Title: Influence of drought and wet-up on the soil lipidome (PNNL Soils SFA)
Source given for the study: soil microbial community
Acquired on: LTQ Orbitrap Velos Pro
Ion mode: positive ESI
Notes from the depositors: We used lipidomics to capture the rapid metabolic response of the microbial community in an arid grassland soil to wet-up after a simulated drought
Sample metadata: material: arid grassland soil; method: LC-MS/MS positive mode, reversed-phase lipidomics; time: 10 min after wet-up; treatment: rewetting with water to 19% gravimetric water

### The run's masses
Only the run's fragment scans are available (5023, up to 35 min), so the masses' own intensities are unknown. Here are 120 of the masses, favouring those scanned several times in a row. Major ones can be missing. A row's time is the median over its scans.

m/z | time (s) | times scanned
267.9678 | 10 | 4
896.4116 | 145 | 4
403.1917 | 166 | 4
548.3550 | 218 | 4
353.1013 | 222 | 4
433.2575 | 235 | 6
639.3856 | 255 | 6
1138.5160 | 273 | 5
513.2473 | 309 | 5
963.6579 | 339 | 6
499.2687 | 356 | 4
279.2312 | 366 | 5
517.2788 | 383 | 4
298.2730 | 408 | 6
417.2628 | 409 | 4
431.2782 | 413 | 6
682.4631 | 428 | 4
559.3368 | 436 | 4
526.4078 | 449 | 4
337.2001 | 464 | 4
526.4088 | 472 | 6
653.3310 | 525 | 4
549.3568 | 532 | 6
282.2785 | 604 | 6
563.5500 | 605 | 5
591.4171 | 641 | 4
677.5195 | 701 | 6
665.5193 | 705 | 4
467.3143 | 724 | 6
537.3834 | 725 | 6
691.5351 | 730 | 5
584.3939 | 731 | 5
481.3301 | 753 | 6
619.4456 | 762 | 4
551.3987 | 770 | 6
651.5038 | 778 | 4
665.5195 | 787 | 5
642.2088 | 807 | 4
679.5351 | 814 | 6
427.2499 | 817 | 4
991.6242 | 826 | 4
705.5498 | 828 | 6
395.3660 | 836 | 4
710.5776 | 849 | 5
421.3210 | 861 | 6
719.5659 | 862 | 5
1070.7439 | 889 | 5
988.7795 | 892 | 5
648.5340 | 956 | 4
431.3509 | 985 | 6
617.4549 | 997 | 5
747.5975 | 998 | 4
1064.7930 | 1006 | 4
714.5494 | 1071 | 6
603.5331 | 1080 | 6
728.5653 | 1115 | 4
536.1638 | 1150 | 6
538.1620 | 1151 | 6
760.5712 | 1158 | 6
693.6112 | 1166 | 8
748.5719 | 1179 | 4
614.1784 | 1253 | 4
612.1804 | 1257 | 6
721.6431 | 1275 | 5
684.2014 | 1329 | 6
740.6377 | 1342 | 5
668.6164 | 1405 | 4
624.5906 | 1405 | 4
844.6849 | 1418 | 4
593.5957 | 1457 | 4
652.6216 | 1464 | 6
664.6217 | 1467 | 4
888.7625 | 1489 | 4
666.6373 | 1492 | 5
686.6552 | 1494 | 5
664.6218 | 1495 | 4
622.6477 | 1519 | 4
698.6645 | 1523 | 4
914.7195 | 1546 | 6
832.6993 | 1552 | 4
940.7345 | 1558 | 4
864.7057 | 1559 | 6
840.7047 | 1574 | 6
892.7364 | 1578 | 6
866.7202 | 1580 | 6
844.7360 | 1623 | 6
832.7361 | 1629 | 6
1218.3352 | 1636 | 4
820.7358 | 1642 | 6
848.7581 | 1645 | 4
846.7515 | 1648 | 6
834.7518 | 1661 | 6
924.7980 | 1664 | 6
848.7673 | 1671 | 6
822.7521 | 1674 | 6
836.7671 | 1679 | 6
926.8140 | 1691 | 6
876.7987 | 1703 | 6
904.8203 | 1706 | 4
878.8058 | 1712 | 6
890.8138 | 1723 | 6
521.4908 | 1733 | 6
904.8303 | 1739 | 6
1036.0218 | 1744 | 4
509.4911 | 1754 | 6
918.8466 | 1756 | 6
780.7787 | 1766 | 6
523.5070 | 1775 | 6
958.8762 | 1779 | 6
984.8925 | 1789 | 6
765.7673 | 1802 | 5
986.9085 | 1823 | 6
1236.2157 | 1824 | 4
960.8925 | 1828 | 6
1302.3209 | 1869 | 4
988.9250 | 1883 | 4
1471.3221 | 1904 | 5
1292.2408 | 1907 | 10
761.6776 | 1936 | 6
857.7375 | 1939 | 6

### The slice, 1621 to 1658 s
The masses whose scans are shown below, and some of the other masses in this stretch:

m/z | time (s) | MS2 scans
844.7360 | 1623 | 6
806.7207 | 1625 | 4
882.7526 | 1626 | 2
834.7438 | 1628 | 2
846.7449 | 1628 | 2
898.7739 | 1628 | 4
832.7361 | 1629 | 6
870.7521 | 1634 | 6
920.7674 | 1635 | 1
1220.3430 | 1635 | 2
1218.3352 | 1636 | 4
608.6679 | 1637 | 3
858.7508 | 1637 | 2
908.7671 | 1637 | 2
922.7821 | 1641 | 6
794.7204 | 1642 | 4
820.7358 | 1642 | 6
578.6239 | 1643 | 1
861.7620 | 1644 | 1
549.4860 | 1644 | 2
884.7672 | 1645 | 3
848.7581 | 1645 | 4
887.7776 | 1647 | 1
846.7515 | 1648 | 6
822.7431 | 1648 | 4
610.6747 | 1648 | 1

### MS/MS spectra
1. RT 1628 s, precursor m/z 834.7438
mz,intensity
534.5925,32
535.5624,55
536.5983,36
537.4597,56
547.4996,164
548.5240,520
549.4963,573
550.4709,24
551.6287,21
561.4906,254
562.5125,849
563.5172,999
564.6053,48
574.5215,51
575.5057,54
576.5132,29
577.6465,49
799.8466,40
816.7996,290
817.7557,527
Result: Ion formula probably C52H98NO6+. The selected precursor is its M+2 isotope peak.

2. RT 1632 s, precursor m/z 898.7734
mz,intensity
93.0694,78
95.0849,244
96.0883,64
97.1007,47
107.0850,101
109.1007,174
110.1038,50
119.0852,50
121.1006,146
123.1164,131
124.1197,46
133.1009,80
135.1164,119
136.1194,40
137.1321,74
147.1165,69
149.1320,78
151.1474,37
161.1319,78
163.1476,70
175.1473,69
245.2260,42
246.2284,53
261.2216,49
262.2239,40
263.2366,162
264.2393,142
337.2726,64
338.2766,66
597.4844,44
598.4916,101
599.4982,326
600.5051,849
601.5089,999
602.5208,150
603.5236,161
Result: Ion formula C57H102NO6+; adduct and structure open. The selected precursor is its M+2 isotope peak.

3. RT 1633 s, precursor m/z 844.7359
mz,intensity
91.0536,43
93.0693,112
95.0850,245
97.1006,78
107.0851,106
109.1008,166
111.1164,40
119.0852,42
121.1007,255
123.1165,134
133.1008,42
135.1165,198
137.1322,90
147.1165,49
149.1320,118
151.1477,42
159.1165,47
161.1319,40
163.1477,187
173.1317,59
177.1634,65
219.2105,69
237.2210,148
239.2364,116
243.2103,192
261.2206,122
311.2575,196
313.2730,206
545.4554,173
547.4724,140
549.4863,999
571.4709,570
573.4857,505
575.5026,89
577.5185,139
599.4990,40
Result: [M+NH4]+ of TG 50:4, C53H94O6 (rule-based lipid annotation).
Peak assignments:
  91.0536 = C7H7+
  93.0693 = C7H9+
  95.0850 = C7H11+
  97.1006 = C7H13+
  107.0851 = C8H11+
  109.1008 = C8H13+
  111.1164 = C8H15+
  119.0852 = C9H11+
  121.1007 = C9H13+
  123.1165 = C9H15+
  133.1008 = C10H13+
  135.1165 = C10H15+
  137.1322 = C10H17+
  147.1165 = C11H15+
  149.1320 = C11H17+
  151.1477 = C11H19+
  159.1165 = C12H15+
  163.1477 = C12H19+
  173.1317 = C13H17+
  177.1634 = C13H21+
  219.2105 = C16H27+
  237.2210 = C16H29O+
  239.2364 = C16H31O+
  243.2103 = C18H27+
  261.2206 = C18H29O+
  311.2575 = C19H35O3+
  313.2730 = C19H37O3+
  545.4554 = C35H61O4+
  547.4724 = C35H63O4+
  549.4863 = C35H65O4+
  571.4709 = C37H63O4+
  573.4857 = C37H65O4+
  575.5026 = C37H67O4+
  577.5185 = C37H69O4+
  599.4990 = C39H67O4+

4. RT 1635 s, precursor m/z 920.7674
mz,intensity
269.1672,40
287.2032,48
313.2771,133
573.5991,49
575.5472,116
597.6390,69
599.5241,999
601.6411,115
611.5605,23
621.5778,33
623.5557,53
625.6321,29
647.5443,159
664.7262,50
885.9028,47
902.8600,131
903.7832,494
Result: C59H102NO6+; most likely C59H98O6 as [M+NH4]+. No structure assigned. Estimated probability 0.82. Class: Glycerolipids.
Peak assignments:
  313.2771 = C22H35N+•
  599.5241 = C36H71O6+
  647.5443 = C40H73NO5+•

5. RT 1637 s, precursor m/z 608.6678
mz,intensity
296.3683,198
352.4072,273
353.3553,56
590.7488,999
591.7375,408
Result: Ion formula probably C41H86NO+.

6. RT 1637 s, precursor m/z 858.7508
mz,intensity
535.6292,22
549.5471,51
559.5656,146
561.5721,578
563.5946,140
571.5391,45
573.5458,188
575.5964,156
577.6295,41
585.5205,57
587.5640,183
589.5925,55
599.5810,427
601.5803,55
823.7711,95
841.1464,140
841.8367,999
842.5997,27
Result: Ion formula probably C54H100NO6+. A better scan would help confirm this.

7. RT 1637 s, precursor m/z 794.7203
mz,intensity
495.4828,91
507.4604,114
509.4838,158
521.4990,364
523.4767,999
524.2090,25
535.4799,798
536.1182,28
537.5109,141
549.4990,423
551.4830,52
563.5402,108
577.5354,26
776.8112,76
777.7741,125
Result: Ion formula C49H96NO6+; adduct and structure open.

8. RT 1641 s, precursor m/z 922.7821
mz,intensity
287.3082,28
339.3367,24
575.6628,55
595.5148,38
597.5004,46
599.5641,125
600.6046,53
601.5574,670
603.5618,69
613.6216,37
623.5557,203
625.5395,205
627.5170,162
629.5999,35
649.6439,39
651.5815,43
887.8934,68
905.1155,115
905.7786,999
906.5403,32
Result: Ion formula probably C59H104NO6+. Estimated probability 0.88. Class: Glycerolipids.
Peak assignments:
  599.5641 = C40H73NO2+•
  600.6046 = C41H78NO+
  601.5574 = C43H71N+•
  625.5395 = C38H73O6+
  905.7786 = C59H103NO5+•

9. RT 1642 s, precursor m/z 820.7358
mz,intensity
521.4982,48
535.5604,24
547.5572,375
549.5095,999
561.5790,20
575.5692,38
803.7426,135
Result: Ion formula probably C51H98NO6+. Estimated probability 0.79. Class: Glycerolipids. A better scan would help confirm this.

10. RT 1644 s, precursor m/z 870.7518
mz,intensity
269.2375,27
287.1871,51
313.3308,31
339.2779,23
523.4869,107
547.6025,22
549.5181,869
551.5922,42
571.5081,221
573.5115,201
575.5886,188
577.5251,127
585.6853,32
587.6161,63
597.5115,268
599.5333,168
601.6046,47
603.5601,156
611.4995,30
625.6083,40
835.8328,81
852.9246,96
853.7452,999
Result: Ion formula C55H100NO6+; adduct and structure open.

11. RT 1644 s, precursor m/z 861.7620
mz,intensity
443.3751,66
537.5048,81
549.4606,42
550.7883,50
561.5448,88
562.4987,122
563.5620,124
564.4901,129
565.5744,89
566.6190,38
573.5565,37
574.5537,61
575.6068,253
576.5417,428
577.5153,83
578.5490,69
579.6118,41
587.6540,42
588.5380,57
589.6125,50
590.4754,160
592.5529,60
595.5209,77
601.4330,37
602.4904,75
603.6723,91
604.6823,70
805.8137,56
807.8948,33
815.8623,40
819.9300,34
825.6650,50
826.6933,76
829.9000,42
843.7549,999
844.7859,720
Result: Ion formula probably C53H101N2O6+. This ion alone may not settle the call.

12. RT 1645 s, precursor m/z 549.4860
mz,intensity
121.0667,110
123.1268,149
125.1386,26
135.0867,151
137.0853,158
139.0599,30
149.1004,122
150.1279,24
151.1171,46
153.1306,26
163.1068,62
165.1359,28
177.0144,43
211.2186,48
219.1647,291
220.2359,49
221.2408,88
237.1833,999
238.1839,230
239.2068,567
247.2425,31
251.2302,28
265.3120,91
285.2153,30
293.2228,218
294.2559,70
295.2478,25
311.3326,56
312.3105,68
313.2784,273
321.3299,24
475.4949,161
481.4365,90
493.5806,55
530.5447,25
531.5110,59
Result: Ion formula C35H65O4+; adduct and structure open. A better scan would help confirm this.

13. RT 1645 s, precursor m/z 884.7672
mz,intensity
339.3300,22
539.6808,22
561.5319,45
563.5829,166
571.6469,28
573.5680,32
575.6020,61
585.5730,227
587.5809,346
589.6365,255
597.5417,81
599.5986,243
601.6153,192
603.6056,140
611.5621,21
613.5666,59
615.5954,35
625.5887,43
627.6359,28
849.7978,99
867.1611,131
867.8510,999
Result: Ion formula probably C56H102NO6+.

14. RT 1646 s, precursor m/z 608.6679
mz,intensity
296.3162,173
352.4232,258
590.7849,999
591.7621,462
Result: Ion formula probably C41H86NO+.

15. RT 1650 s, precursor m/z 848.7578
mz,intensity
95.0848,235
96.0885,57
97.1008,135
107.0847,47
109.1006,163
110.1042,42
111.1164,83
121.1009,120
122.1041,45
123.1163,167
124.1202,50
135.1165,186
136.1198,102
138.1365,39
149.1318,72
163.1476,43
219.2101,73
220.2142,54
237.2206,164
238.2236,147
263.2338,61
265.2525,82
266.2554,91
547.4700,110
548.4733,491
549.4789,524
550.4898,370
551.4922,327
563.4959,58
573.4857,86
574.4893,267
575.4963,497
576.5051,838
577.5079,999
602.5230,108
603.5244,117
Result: Ion formula probably C53H100NO6+. The selected precursor is its M+2 isotope peak.

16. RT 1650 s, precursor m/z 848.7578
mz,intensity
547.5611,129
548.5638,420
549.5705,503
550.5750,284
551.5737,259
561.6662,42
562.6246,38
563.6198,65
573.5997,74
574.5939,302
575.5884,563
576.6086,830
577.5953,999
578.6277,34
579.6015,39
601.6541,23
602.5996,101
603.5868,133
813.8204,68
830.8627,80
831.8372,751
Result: Ion formula probably C53H100NO6+. The selected precursor is its M+2 isotope peak.

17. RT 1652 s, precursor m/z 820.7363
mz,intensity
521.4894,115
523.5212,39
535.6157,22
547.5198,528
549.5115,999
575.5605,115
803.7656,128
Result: Ion formula probably C51H98NO6+. Estimated probability 0.86. Class: Glycerolipids.
Peak assignments:
  521.4894 = C34H65O3+

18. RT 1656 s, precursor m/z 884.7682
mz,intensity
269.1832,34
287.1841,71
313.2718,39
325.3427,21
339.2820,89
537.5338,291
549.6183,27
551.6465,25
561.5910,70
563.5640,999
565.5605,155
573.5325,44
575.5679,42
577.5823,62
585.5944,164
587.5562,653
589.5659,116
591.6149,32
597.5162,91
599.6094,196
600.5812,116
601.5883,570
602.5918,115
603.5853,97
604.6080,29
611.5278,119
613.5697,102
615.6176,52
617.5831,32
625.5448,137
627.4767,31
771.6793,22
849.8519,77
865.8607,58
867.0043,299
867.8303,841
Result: Ion formula C56H102NO6+; adduct and structure open.

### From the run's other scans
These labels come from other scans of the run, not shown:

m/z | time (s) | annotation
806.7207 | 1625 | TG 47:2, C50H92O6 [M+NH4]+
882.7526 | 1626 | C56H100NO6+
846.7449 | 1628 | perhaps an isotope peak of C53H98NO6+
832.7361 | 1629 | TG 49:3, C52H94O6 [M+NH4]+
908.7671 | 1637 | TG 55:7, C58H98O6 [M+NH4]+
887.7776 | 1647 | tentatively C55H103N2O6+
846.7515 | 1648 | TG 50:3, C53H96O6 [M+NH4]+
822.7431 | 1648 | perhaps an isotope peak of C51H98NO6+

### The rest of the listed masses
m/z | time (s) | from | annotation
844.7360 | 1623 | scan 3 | TG 50:4, C53H94O6 [M+NH4]+
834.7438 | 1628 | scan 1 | perhaps an isotope peak of C52H98NO6+
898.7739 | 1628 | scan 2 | perhaps an isotope peak of C57H102NO6+
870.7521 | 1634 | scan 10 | probably C55H100NO6+
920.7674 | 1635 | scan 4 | probably C59H98O6 [M+NH4]+
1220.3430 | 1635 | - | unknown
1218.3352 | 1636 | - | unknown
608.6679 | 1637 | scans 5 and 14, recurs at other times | tentatively C41H86NO+ (perhaps background, or a peak's tail)
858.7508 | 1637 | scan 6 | tentatively C54H100NO6+
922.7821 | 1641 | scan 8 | tentatively C59H104NO6+
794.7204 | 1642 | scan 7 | probably C49H96NO6+
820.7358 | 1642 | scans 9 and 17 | tentatively C51H98NO6+
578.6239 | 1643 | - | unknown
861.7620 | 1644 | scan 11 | tentatively C53H101N2O6+
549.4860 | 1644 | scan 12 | probably C35H65O4+
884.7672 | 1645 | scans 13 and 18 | tentatively C56H102NO6+
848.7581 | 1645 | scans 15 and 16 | perhaps an isotope peak of C53H100NO6+
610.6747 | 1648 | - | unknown